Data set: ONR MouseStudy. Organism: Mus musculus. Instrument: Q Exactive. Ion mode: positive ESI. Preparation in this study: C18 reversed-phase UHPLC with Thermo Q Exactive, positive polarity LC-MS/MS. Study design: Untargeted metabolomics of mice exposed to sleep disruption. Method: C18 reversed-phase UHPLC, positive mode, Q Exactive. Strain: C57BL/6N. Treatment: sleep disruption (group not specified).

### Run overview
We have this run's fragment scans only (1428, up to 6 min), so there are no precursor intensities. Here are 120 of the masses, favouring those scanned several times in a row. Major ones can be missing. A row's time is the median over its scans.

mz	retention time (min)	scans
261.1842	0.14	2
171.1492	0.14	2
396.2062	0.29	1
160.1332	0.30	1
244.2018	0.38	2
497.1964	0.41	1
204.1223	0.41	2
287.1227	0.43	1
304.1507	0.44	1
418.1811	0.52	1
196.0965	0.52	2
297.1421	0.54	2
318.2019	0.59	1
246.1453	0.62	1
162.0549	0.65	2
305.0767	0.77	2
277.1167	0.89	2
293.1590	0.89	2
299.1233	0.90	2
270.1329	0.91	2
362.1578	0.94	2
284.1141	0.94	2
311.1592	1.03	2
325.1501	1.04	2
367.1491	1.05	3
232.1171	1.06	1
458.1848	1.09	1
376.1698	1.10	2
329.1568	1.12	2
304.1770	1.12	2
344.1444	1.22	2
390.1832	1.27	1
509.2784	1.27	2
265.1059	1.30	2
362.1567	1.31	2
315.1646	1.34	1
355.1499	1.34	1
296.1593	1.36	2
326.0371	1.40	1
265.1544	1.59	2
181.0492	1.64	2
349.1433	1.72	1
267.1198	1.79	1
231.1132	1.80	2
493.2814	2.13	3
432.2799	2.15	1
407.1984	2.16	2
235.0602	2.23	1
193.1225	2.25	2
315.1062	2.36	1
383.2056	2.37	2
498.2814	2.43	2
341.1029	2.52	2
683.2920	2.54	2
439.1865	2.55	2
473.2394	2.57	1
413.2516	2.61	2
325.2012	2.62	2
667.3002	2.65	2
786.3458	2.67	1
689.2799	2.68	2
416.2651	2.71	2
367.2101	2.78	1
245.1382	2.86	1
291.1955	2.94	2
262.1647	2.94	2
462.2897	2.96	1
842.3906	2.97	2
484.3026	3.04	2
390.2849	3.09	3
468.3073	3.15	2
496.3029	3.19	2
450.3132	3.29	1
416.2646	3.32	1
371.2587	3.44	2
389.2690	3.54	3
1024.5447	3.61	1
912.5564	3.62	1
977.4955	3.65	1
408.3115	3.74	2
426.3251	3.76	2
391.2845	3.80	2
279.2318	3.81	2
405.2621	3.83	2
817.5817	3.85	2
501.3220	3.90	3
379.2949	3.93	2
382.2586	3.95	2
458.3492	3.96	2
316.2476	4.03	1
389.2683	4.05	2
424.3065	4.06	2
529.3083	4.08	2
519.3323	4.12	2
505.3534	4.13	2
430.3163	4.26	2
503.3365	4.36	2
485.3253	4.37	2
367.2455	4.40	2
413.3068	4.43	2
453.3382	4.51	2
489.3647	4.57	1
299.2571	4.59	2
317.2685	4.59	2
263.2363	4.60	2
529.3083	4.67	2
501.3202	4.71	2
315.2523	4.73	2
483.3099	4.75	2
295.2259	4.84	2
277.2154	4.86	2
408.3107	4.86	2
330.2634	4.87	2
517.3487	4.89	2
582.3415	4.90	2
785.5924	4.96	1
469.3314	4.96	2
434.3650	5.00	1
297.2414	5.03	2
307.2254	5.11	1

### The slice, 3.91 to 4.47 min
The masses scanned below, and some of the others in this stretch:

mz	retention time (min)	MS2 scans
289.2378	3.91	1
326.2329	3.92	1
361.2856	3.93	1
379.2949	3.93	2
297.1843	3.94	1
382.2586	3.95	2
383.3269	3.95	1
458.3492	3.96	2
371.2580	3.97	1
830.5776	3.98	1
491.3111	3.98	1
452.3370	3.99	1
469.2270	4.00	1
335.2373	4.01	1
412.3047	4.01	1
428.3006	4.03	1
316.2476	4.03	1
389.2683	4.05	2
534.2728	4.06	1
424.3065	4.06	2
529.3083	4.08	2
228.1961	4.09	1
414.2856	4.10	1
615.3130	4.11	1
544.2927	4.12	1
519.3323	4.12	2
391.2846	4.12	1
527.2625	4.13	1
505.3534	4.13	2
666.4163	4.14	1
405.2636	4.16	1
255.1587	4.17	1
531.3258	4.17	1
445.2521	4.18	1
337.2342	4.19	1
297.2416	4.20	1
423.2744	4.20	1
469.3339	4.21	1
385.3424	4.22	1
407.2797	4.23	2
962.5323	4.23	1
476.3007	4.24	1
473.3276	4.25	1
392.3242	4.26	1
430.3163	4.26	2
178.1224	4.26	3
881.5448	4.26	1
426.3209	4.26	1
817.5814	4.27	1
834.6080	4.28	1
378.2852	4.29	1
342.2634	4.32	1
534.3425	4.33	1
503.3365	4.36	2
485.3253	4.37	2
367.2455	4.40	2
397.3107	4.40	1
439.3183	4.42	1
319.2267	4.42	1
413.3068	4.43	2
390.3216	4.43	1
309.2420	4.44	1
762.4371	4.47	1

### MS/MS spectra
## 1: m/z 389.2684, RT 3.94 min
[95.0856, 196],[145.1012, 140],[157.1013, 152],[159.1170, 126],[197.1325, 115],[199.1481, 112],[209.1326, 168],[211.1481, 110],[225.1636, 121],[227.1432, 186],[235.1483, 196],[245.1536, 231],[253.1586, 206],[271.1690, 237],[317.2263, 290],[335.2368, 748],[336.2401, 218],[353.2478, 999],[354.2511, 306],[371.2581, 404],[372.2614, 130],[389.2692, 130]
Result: Composition C24H37O4+; not identified further. Confidence 1.00. Class: Steroids and steroid derivatives.
Annotated peaks: 389.2692 = C24H37O4+ (precursor); 371.2581 = C24H35O3+; 353.2478 = C24H33O2+; 335.2368 = C24H31O+; 317.2263 = C24H29+; 271.1690 = C18H23O2+; 245.1536 = C16H21O2+; 227.1432 = C16H19O+; 225.1636 = C17H21+; 211.1481 = C16H19+; 209.1326 = C16H17+; 199.1481 = C15H19+; 197.1325 = C15H17+; 159.1170 = C12H15+; 157.1013 = C12H13+; 145.1012 = C11H13+; 95.0856 = C7H11+

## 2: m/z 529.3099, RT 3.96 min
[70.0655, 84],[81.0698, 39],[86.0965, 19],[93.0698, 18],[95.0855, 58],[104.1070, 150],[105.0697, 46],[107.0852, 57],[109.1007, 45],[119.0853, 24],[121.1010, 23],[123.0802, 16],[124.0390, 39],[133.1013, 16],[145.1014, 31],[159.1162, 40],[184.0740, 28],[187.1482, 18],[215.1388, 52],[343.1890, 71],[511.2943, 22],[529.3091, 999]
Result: Small ions: 145.1014 C11H13+, 119.0853 C9H11+, 107.0852 C8H11+, 105.0697 C8H9+, 104.1070 C5H14NO+, 95.0855 C7H11+, 93.0698 C7H9+, 86.0965 C5H12N+, 81.0698 C6H9+, 70.0655 C4H8N+. Commonly read as 104.1070 (choline), 70.0655 (proline immonium), though other structures fit. Ranked ion formulas (unconfirmed): C30H45N2O4S+ 0.17. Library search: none.

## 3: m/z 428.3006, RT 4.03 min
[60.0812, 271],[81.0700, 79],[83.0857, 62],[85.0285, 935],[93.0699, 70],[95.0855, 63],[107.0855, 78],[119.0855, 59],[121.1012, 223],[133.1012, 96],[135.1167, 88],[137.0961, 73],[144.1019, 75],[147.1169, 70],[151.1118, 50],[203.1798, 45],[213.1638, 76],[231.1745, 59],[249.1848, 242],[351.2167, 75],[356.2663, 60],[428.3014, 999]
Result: Lipid: CAR 16:2;O2 (C23H41NO6, [M+H]+). Only the carbons, unsaturation and extra oxygens of the chain are known.
Annotated peaks: 428.3014 = C23H42NO6+ (precursor); 351.2167 = C20H31O5+; 249.1848 = C16H25O2+; 231.1745 = C16H23O+; 213.1638 = C16H21+; 203.1798 = C15H23+; 151.1118 = C10H15O+; 147.1169 = C11H15+; 144.1019 = C7H14NO2+; 137.0961 = C9H13O+; 135.1167 = C10H15+; 119.0855 = C9H11+; 107.0855 = C8H11+; 95.0855 = C7H11+; 93.0699 = C7H9+; 85.0285 = C4H5O2+; 83.0857 = C6H11+; 81.0700 = C6H9+; 60.0812 = C3H10N+

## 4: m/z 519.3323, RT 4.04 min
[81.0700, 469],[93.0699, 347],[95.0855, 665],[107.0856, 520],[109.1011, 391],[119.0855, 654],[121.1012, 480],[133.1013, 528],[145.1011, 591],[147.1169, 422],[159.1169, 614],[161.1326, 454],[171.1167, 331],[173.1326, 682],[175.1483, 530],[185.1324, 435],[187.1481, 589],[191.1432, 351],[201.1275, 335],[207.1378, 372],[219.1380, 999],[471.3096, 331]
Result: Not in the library, but it fragments like a known compound (CC1CCC2(C(=O)O)CCC3(C)C(=CCC4C5(C)C(O)C(O)C(O)C(C)(C)C5CCC43C)C2C1(C)O) offset by +13.9793 = +O -H2. (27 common, 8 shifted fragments) So [M+H]+ of C30H46O7. The link is tentative.
Annotated peaks: 219.1380 = C14H19O2+; 201.1275 = C14H17O+; 191.1432 = C13H19O+; 187.1481 = C14H19+; 185.1324 = C14H17+; 175.1483 = C13H19+; 173.1326 = C13H17+; 171.1167 = C13H15+; 161.1326 = C12H17+; 159.1169 = C12H15+; 147.1169 = C11H15+; 145.1011 = C11H13+; 119.0855 = C9H11+; 107.0856 = C8H11+; 95.0855 = C7H11+; 93.0699 = C7H9+

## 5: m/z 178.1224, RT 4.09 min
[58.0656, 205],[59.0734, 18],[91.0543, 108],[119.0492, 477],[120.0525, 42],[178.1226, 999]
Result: Composition C11H16NO+; not identified further. Confidence 1.00. Class: Benzene and substituted derivatives.
Annotated peaks: 178.1226 = C11H16NO+ (precursor); 119.0492 = C8H7O+; 91.0543 = C7H7+; 58.0656 = C3H8N+
Possible structures for C11H16NO [M]+ (probability): (3-formylphenyl)methyl-trimethylazanium, C[N+](C)(C)Cc1cccc(C=O)c1, p=34%; (2-formylphenyl)methyl-trimethylazanium, C[N+](C)(C)Cc1ccccc1C=O, p=27%; trimethyl(phenacyl)azanium, C[N+](C)(C)CC(=O)c1ccccc1, p=16%; (4-formylphenyl)methyl-trimethylazanium, C[N+](C)(C)Cc1ccc(C=O)cc1, p=4%; something else, p=19%

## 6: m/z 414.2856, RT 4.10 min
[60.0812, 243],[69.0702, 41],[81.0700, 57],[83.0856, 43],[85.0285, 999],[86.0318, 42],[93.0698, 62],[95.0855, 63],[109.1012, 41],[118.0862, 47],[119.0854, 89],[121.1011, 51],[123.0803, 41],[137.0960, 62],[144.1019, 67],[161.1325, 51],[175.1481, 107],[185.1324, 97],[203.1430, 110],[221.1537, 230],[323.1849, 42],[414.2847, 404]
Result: [M+H]+ of CAR 15:2;O2, C22H39NO6 (rule-based lipid annotation).
Annotated peaks: 414.2847 = C22H40NO6+ (precursor); 221.1537 = C14H21O2+; 203.1430 = C14H19O+; 185.1324 = C14H17+; 175.1481 = C13H19+; 161.1325 = C12H17+; 144.1019 = C7H14NO2+; 137.0960 = C9H13O+; 123.0803 = C8H11O+; 119.0854 = C9H11+; 118.0862 = C5H12NO2+; 109.1012 = C8H13+; 95.0855 = C7H11+; 93.0698 = C7H9+; 85.0285 = C4H5O2+; 83.0856 = C6H11+; 81.0700 = C6H9+; 69.0702 = C5H9+; 60.0812 = C3H10N+

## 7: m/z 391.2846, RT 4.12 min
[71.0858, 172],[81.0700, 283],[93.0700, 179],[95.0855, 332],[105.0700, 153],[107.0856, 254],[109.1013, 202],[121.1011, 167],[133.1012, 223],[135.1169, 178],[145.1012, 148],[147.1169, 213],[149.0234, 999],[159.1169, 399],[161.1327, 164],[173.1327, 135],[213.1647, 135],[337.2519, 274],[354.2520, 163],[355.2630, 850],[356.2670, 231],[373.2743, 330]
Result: Composition C24H39O4+; not identified further. Confidence 1.00. Class: Steroids and steroid derivatives.
Annotated peaks: 373.2743 = C24H37O3+; 355.2630 = C24H35O2+; 337.2519 = C24H33O+; 213.1647 = C16H21+; 173.1327 = C13H17+; 161.1327 = C12H17+; 159.1169 = C12H15+; 149.0234 = C8H5O3+; 147.1169 = C11H15+; 145.1012 = C11H13+; 135.1169 = C10H15+; 109.1013 = C8H13+; 107.0856 = C8H11+; 105.0700 = C8H9+; 95.0855 = C7H11+; 93.0700 = C7H9+; 81.0700 = C6H9+; 71.0858 = C5H11+

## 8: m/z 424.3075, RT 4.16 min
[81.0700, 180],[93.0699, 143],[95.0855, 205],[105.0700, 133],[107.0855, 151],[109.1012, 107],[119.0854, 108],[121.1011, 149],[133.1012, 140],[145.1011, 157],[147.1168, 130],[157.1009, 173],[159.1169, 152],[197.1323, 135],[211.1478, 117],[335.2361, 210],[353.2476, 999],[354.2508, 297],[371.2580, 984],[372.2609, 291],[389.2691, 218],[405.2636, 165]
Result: Likely formula C24H38O5 ([M+NH4]+, ion C24H42NO5+). Confidence 0.92. Class: Steroids and steroid derivatives. A better scan would help confirm this.
Annotated peaks: 389.2691 = C24H37O4+; 371.2580 = C24H35O3+; 353.2476 = C24H33O2+; 335.2361 = C24H31O+; 211.1478 = C16H19+; 197.1323 = C15H17+; 159.1169 = C12H15+; 157.1009 = C12H13+; 147.1168 = C11H15+; 145.1011 = C11H13+; 119.0854 = C9H11+; 109.1012 = C8H13+; 107.0855 = C8H11+; 105.0700 = C8H9+; 95.0855 = C7H11+; 93.0699 = C7H9+; 81.0700 = C6H9+

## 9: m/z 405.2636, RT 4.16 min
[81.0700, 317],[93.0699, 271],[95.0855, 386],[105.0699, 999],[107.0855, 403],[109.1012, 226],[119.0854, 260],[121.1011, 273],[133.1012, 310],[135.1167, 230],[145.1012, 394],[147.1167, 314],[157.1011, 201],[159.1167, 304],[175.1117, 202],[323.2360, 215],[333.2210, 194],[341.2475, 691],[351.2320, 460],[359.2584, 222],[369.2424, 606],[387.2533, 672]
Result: Level 3: related to the [M+H-H2O]+ ion of cholic acid, CC(CCC(=O)O)C1CCC2C3C(O)CC4CC(O)CCC4(C)C3CC(O)C12C, with +O -H2 (+13.9793 Da). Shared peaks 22, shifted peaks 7. Ion formula C24H37O5+. The link is tentative.
Annotated peaks: 387.2533 = C24H35O4+; 369.2424 = C24H33O3+; 351.2320 = C24H31O2+; 323.2360 = C23H31O+; 175.1117 = C12H15O+; 159.1167 = C12H15+; 157.1011 = C12H13+; 147.1167 = C11H15+; 145.1012 = C11H13+; 135.1167 = C10H15+; 119.0854 = C9H11+; 109.1012 = C8H13+; 107.0855 = C8H11+; 105.0699 = C8H9+; 95.0855 = C7H11+; 93.0699 = C7H9+; 81.0700 = C6H9+

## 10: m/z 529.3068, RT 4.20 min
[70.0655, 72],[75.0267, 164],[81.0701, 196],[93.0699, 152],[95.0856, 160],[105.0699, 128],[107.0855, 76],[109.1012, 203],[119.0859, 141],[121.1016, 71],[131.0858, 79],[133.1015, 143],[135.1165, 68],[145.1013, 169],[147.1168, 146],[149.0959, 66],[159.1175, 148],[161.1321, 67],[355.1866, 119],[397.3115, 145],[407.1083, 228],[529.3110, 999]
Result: Small ions: 161.1321 C12H17+, 159.1175 C12H15+, 147.1168 C11H15+, 145.1013 C11H13+, 135.1165 C10H15+, 131.0858 C10H11+, 119.0859 C9H11+, 109.1012 C8H13+, 107.0855 C8H11+, 105.0699 C8H9+, 95.0856 C7H11+, 93.0699 C7H9+, 81.0701 C6H9+, 70.0655 C4H8N+. Commonly read as 70.0655 (proline immonium), though other structures fit. No confident formula. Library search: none.

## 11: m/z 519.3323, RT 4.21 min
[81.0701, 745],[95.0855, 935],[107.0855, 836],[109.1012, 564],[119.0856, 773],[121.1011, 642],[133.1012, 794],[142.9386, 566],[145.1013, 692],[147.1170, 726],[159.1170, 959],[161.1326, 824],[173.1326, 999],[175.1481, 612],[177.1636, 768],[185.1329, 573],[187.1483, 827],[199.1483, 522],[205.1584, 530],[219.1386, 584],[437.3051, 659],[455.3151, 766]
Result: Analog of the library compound (CC1CCC2(C(=O)O)CCC3(C)C(=CCC4C5(C)C(O)C(O)C(O)C(C)(C)C5CCC43C)C2C1(C)O); mass difference +13.9793, +O -H2. (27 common, 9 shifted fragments) Ion C30H47O7+, neutral C30H46O7. The formula is firmer than the structure.
Annotated peaks: 455.3151 = C29H43O4+; 437.3051 = C29H41O3+; 219.1386 = C14H19O2+; 205.1584 = C14H21O+; 199.1483 = C15H19+; 187.1483 = C14H19+; 185.1329 = C14H17+; 175.1481 = C13H19+; 173.1326 = C13H17+; 161.1326 = C12H17+; 159.1170 = C12H15+; 147.1170 = C11H15+; 145.1013 = C11H13+; 119.0856 = C9H11+; 107.0855 = C8H11+; 95.0855 = C7H11+

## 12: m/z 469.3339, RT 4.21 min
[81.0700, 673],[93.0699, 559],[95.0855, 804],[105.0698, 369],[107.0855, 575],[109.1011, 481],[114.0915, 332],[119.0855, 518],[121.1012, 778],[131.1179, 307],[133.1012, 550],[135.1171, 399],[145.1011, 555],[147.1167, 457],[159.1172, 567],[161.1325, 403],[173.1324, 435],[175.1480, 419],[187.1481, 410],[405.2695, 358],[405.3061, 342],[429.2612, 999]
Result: Likely formula C30H44O4 ([M+H]+, ion C30H45O4+). Confidence 0.78. Class: Prenol lipids.
Annotated peaks: 187.1481 = C14H19+; 175.1480 = C13H19+; 173.1324 = C13H17+; 161.1325 = C12H17+; 159.1172 = C12H15+; 147.1167 = C11H15+; 145.1011 = C11H13+; 135.1171 = C10H15+; 119.0855 = C9H11+; 109.1011 = C8H13+; 107.0855 = C8H11+; 105.0698 = C8H9+; 95.0855 = C7H11+; 93.0699 = C7H9+; 81.0700 = C6H9+
Possible structures for C30H44O4 [M+H]+ (probability): CC1(C(=O)O)CCC2(C)CCC3(C)C(=C2C1)CC(=O)C1C2(C)CCC(=O)C(C)(C)C2CCC13C, p=8%; CC1(C)CCC23CCC4(C)C(CCC5C6(C)CC(=O)C(=O)C(C)(C)C6CCC54C)C2C1OC3=O, p=3%; something else, p=89%

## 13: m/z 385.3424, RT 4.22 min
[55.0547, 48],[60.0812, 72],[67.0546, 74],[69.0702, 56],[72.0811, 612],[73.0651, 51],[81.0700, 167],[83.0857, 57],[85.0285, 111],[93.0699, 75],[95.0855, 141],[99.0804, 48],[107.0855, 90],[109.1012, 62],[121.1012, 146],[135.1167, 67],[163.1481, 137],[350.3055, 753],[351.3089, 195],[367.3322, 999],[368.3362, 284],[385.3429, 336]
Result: Likely formula C22H44N2O3 ([M+H]+, ion C22H45N2O3+). Confidence 0.97.
Annotated peaks: 385.3429 = C22H45N2O3+ (precursor); 367.3322 = C22H43N2O2+; 350.3055 = C22H40NO2+; 163.1481 = C12H19+; 135.1167 = C10H15+; 109.1012 = C8H13+; 107.0855 = C8H11+; 99.0804 = C6H11O+; 95.0855 = C7H11+; 93.0699 = C7H9+; 85.0285 = C4H5O2+; 83.0857 = C6H11+; 81.0700 = C6H9+; 73.0651 = C4H9O+; 72.0811 = C4H10N+; 69.0702 = C5H9+; 67.0546 = C5H7+; 60.0812 = C3H10N+; 55.0547 = C4H7+

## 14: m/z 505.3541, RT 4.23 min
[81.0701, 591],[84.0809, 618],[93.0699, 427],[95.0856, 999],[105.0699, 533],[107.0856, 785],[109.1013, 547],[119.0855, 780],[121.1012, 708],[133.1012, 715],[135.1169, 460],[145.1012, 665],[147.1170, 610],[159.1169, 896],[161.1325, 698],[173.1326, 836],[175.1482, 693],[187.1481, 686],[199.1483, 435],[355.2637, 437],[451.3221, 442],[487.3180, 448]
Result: Neutral losses: 3 H2O to 451.3221. Small ions: 173.1326 C13H17+, 161.1325 C12H17+, 159.1169 C12H15+, 147.1170 C11H15+, 145.1012 C11H13+, 135.1169 C10H15+, 119.0855 C9H11+, 109.1013 C8H13+, 107.0856 C8H11+, 105.0699 C8H9+, 95.0856 C7H11+, 93.0699 C7H9+, 84.0809 C5H10N+, 81.0701 C6H9+. Commonly read as 84.0809 (lysine or pipecolate immonium), though other structures fit. No confident formula. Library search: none.

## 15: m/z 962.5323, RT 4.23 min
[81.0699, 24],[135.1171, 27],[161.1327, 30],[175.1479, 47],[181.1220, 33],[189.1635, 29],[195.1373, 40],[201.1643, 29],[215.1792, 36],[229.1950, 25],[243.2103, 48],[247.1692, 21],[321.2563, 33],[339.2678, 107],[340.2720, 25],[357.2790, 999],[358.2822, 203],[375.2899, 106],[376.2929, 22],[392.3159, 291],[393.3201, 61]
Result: Tentatively Ursodeoxycholic acid 3-sulfate, CC(CCC(=O)O)C1CCC2C3C(O)CC4CC(OS(=O)(=O)O)CCC4(C)C3CCC12C or a related isomer (C24H40O7S, [2M+NH4]+). This ion alone may not settle the call. Confidence 0.67.
Annotated peaks: 392.3159 = C24H42NO3+; 357.2790 = C24H37O2+; 339.2678 = C24H35O+; 243.2103 = C18H27+; 195.1373 = C12H19O2+; 175.1479 = C13H19+

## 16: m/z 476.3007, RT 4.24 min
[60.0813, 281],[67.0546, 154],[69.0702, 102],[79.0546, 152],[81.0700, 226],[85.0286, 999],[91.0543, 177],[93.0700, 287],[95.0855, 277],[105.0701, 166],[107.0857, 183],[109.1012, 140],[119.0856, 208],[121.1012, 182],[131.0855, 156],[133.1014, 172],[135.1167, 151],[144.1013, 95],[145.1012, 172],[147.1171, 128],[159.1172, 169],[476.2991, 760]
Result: A weak lead: CAR 20:6;O2, C27H41NO6, [M+H]+. Confidence 0.69.
Annotated peaks: 476.2991 = C27H42NO6+ (precursor); 159.1172 = C12H15+; 147.1171 = C11H15+; 145.1012 = C11H13+; 144.1013 = C7H14NO2+; 135.1167 = C10H15+; 131.0855 = C10H11+; 119.0856 = C9H11+; 109.1012 = C8H13+; 107.0857 = C8H11+; 105.0701 = C8H9+; 95.0855 = C7H11+; 93.0700 = C7H9+; 91.0543 = C7H7+; 85.0286 = C4H5O2+; 81.0700 = C6H9+; 79.0546 = C6H7+; 69.0702 = C5H9+; 67.0546 = C5H7+; 60.0813 = C3H10N+

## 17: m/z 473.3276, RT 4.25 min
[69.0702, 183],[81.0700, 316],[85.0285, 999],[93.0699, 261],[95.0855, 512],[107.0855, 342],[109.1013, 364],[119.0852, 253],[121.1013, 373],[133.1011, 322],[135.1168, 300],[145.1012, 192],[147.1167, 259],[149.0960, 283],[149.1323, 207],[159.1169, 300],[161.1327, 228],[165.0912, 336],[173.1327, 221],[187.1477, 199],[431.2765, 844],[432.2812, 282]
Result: Likely formula C29H44O5 ([M+H]+, ion C29H45O5+). A better scan would help confirm this. Confidence 0.79.
Annotated peaks: 431.2765 = C26H39O5+; 187.1477 = C14H19+; 173.1327 = C13H17+; 165.0912 = C10H13O2+; 161.1327 = C12H17+; 159.1169 = C12H15+; 149.1323 = C11H17+; 149.0960 = C10H13O+; 147.1167 = C11H15+; 145.1012 = C11H13+; 135.1168 = C10H15+; 119.0852 = C9H11+; 109.1013 = C8H13+; 107.0855 = C8H11+; 95.0855 = C7H11+; 93.0699 = C7H9+; 85.0285 = C4H5O2+; 81.0700 = C6H9+; 69.0702 = C5H9+

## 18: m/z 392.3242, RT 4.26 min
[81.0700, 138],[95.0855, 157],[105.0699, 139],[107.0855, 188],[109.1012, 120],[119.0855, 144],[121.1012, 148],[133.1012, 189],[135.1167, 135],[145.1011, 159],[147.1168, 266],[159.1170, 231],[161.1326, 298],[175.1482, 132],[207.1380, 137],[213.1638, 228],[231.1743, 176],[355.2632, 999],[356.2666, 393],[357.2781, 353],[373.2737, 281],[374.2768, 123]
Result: Small ions: 161.1326 C12H17+, 159.1170 C12H15+, 147.1168 C11H15+, 145.1011 C11H13+, 135.1167 C10H15+, 119.0855 C9H11+, 109.1012 C8H13+, 107.0855 C8H11+, 105.0699 C8H9+, 95.0855 C7H11+, 81.0700 C6H9+. No confident formula. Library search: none.

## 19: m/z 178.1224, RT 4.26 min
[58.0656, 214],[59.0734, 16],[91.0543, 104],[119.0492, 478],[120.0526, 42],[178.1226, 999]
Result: Composition C11H16NO+; not identified further. Confidence 1.00. Class: Benzene and substituted derivatives.
Annotated peaks: 178.1226 = C11H16NO+ (precursor); 119.0492 = C8H7O+; 91.0543 = C7H7+; 58.0656 = C3H8N+
Possible structures for C11H16NO [M]+ (probability): (3-formylphenyl)methyl-trimethylazanium, C[N+](C)(C)Cc1cccc(C=O)c1, p=34%; (2-formylphenyl)methyl-trimethylazanium, C[N+](C)(C)Cc1ccccc1C=O, p=27%; trimethyl(phenacyl)azanium, C[N+](C)(C)CC(=O)c1ccccc1, p=16%; (4-formylphenyl)methyl-trimethylazanium, C[N+](C)(C)Cc1ccc(C=O)cc1, p=4%; something else, p=19%

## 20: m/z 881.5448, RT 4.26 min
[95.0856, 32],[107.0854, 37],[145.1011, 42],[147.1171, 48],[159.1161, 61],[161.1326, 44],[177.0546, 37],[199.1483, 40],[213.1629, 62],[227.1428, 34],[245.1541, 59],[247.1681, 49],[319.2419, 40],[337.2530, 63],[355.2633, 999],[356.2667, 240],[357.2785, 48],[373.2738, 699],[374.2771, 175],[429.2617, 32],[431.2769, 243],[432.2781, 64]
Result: Tentative composition C49H78NaO12+. This ion alone may not settle the call. Confidence 0.64.
Annotated peaks: 337.2530 = C24H33O+; 245.1541 = C16H21O2+; 199.1483 = C15H19+; 161.1326 = C12H17+; 159.1161 = C12H15+; 147.1171 = C11H15+; 145.1011 = C11H13+

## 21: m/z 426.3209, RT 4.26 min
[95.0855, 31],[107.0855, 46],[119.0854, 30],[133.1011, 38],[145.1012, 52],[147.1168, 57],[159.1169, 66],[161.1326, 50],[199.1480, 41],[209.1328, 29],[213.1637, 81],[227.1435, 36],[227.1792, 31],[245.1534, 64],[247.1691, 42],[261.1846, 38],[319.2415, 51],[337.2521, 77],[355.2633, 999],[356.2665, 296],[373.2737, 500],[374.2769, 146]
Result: Putatively cholic acid (C24H40O5, [M+NH4]+): CC(CCC(=O)O)C1CCC2C3C(O)CC4CC(O)CCC4(C)C3CC(O)C12C. (Steroids and steroid derivatives).
Annotated peaks: 373.2737 = C24H37O3+; 355.2633 = C24H35O2+; 337.2521 = C24H33O+; 227.1792 = C17H23+; 227.1435 = C16H19O+; 213.1637 = C16H21+; 209.1328 = C16H17+; 199.1480 = C15H19+; 161.1326 = C12H17+; 159.1169 = C12H15+; 147.1168 = C11H15+; 145.1012 = C11H13+; 119.0854 = C9H11+; 107.0855 = C8H11+; 95.0855 = C7H11+

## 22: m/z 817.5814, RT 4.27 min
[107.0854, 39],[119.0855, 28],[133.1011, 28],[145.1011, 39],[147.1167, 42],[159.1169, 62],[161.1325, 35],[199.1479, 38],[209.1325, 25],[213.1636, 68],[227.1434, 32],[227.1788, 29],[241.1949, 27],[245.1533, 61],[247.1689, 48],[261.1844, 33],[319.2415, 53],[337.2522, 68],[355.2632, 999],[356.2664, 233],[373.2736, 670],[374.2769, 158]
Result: Appears at about the same time as scan 21, and the two masses fit one molecule, C24H40O5, as [M+NH4]+ there and [2M+H]+ here. So this ion is probably C48H81O10+.
Annotated peaks: 373.2736 = C24H37O3+; 355.2632 = C24H35O2+; 337.2522 = C24H33O+; 319.2415 = C24H31+; 247.1689 = C16H23O2+; 245.1533 = C16H21O2+; 213.1636 = C16H21+; 159.1169 = C12H15+; 147.1167 = C11H15+

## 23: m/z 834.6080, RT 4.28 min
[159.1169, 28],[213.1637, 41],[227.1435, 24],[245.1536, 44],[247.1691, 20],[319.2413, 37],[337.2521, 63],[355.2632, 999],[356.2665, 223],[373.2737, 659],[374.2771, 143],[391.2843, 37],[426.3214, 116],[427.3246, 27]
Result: Appears at about the same time as scan 21, and the two masses fit one molecule, C24H40O5, as [M+NH4]+ there and [2M+NH4]+ here. The ion is then C48H84NO10+.
Annotated peaks: 426.3214 = C24H44NO5+; 373.2737 = C24H37O3+; 355.2632 = C24H35O2+; 337.2521 = C24H33O+; 245.1536 = C16H21O2+; 213.1637 = C16H21+

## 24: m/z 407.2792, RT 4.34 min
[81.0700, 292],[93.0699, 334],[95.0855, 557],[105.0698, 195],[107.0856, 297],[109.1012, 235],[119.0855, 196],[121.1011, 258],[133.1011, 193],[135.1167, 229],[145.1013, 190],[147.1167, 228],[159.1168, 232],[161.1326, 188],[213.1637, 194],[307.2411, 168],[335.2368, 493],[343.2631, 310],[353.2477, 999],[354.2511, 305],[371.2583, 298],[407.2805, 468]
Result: Likely formula C24H38O5 ([M+H]+, ion C24H39O5+). Confidence 0.95. Class: Steroids and steroid derivatives.
Annotated peaks: 407.2805 = C24H39O5+ (precursor); 371.2583 = C24H35O3+; 353.2477 = C24H33O2+; 343.2631 = C23H35O2+; 335.2368 = C24H31O+; 307.2411 = C23H31+; 213.1637 = C16H21+; 161.1326 = C12H17+; 159.1168 = C12H15+; 147.1167 = C11H15+; 145.1013 = C11H13+; 135.1167 = C10H15+; 119.0855 = C9H11+; 109.1012 = C8H13+; 107.0856 = C8H11+; 105.0698 = C8H9+; 95.0855 = C7H11+; 93.0699 = C7H9+; 81.0700 = C6H9+
Possible structures for C24H38O5 [M+H]+ (probability): CC(CCC(=O)O)C1CCC2C3C(=O)C(O)C4CC(O)CCC4(C)C3CCC12C, p=14%; 3alpha,12beta-Dihydroxy-11-oxo-5beta-cholan-24-oic Acid, CC(CCC(=O)O)C1CCC2C3CCC4CC(O)CCC4(C)C3C(=O)C(O)C12C, p=6%; 7-Ketodeoxycholic acid, CC(CCC(=O)O)C1CCC2C3C(=O)CC4CC(O)CCC4(C)C3CC(O)C12C, p=4%; CC(CCC(=O)O)C1CCC2C3CCC4CC(O)CCC4(C)C3CC(=O)OC12C, p=4%; something else, p=72%

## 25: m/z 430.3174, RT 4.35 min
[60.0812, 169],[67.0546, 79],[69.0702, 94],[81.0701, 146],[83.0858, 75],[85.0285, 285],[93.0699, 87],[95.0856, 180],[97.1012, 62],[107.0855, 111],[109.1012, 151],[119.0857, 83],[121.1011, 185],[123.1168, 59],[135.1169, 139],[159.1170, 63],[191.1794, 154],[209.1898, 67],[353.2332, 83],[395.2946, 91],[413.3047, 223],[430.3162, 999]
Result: acylcarnitine; CAR 16:1;O2; C23H43NO6; [M+H]+.
Annotated peaks: 430.3162 = C23H44NO6+ (precursor); 353.2332 = C20H33O5+; 209.1898 = C14H25O+; 191.1794 = C14H23+; 159.1170 = C12H15+; 135.1169 = C10H15+; 123.1168 = C9H15+; 119.0857 = C9H11+; 109.1012 = C8H13+; 107.0855 = C8H11+; 97.1012 = C7H13+; 95.0856 = C7H11+; 93.0699 = C7H9+; 85.0285 = C4H5O2+; 83.0858 = C6H11+; 81.0701 = C6H9+; 69.0702 = C5H9+; 67.0546 = C5H7+; 60.0812 = C3H10N+

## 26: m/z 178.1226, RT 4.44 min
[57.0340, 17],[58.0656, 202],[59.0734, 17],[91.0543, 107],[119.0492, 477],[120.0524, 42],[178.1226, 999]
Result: Composition C11H16NO+; not identified further. Confidence 1.00. Class: Benzene and substituted derivatives.
Annotated peaks: 178.1226 = C11H16NO+ (precursor); 119.0492 = C8H7O+; 91.0543 = C7H7+; 58.0656 = C3H8N+
Possible structures for C11H16NO [M]+ (probability): (3-formylphenyl)methyl-trimethylazanium, C[N+](C)(C)Cc1cccc(C=O)c1, p=34%; (2-formylphenyl)methyl-trimethylazanium, C[N+](C)(C)Cc1ccccc1C=O, p=27%; trimethyl(phenacyl)azanium, C[N+](C)(C)CC(=O)c1ccccc1, p=16%; (4-formylphenyl)methyl-trimethylazanium, C[N+](C)(C)Cc1ccc(C=O)cc1, p=4%; something else, p=19%

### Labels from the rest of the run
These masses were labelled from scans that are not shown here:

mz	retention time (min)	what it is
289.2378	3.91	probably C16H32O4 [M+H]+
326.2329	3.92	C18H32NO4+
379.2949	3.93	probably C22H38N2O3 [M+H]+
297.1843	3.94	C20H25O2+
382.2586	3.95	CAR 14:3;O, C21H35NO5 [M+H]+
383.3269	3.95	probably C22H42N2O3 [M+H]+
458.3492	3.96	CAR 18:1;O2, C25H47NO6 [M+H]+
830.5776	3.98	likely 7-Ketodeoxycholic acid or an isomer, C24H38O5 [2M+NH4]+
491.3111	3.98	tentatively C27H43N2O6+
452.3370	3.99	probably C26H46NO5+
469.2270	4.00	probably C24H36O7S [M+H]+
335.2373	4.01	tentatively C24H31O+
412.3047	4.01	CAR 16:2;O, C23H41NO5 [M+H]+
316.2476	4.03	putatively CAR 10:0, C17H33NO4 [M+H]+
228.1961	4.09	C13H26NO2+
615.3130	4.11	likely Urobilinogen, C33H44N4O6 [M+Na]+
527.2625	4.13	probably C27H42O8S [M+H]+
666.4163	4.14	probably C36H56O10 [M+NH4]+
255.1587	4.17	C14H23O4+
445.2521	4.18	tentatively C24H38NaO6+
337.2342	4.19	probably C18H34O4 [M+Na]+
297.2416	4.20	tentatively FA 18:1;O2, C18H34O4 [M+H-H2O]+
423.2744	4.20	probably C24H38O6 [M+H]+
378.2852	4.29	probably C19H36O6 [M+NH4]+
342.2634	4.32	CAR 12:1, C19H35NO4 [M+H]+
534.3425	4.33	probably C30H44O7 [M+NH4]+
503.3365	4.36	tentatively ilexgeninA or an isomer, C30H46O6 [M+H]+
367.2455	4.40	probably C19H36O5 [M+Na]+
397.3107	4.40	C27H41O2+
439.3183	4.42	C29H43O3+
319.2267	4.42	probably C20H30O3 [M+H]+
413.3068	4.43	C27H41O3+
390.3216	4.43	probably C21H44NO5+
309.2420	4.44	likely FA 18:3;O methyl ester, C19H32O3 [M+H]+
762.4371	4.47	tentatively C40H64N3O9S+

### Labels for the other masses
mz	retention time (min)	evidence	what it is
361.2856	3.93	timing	probably [M+H-H2O]+ of the molecule that gives 379.2949 (C22H38N2O3)
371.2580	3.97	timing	probably [M+H-2H2O]+ of the molecule that gives 830.5776 (likely 7-Ketodeoxycholic acid or an isomer)
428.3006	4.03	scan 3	CAR 16:2;O2, C23H41NO6 [M+H]+
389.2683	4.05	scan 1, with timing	probably [M+H-H2O]+ of the molecule that gives 830.5776 (likely 7-Ketodeoxycholic acid or an isomer)
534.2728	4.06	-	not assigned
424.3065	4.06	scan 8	probably C24H38O5 [M+NH4]+
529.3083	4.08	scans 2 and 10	not assigned
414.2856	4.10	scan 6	CAR 15:2;O2, C22H39NO6 [M+H]+
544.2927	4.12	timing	probably [M+NH4]+ of the molecule that gives 527.2625 (C27H42O8S)
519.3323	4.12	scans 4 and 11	probably C30H46O7 [M+H]+
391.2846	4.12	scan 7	C24H39O4+
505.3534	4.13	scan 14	not assigned
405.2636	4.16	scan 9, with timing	probably [M+H-H2O]+ of the molecule that gives 423.2744 (C24H38O6)
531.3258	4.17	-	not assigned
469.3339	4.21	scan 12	probably C30H44O4 [M+H]+
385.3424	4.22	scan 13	probably C22H44N2O3 [M+H]+
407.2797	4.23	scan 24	probably C24H38O5 [M+H]+
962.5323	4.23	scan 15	tentatively Ursodeoxycholic acid 3-sulfate or an isomer, C24H40O7S [2M+NH4]+
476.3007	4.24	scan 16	tentatively CAR 20:6;O2, C27H41NO6 [M+H]+
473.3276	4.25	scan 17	probably C29H44O5 [M+H]+
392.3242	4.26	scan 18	not assigned
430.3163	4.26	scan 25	CAR 16:1;O2, C23H43NO6 [M+H]+
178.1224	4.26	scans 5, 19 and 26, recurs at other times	C11H16NO+ (perhaps background, or a peak's tail)
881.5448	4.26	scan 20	tentatively C49H78NaO12+
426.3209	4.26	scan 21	putatively cholic acid, C24H40O5 [M+NH4]+
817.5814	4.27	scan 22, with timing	probably [2M+H]+ of the molecule that gives 426.3209 (putatively cholic acid)
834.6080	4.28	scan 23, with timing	probably [2M+NH4]+ of the molecule that gives 426.3209 (putatively cholic acid)
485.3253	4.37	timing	probably [M+H-H2O]+ of the molecule that gives 503.3365 (tentatively ilexgeninA or an isomer)

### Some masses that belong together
- At 3.93 min, 2 masses probably come from one molecule, C22H38N2O3: 379.2949 [M+H]+ and 361.2856 [M+H-H2O]+.
- At 3.98 min, 3 masses probably come from one molecule, likely 7-Ketodeoxycholic acid or an isomer (C24H38O5): 830.5776 [2M+NH4]+, 389.2683 [M+H-H2O]+ and 371.2580 [M+H-2H2O]+.
- At 4.13 min, 2 masses probably come from one molecule, C27H42O8S: 527.2625 [M+H]+ and 544.2927 [M+NH4]+.
- At 4.20 min, 2 masses probably come from one molecule, C24H38O6: 423.2744 [M+H]+ and 405.2636 [M+H-H2O]+.
- At 4.26 min, 3 masses probably come from one molecule, putatively cholic acid (C24H40O5): 426.3209 [M+NH4]+, 817.5814 [2M+H]+ and 834.6080 [2M+NH4]+.
- At 4.36 min, 2 masses probably come from one molecule, tentatively ilexgeninA or an isomer (C30H46O6): 503.3365 [M+H]+ and 485.3253 [M+H-H2O]+.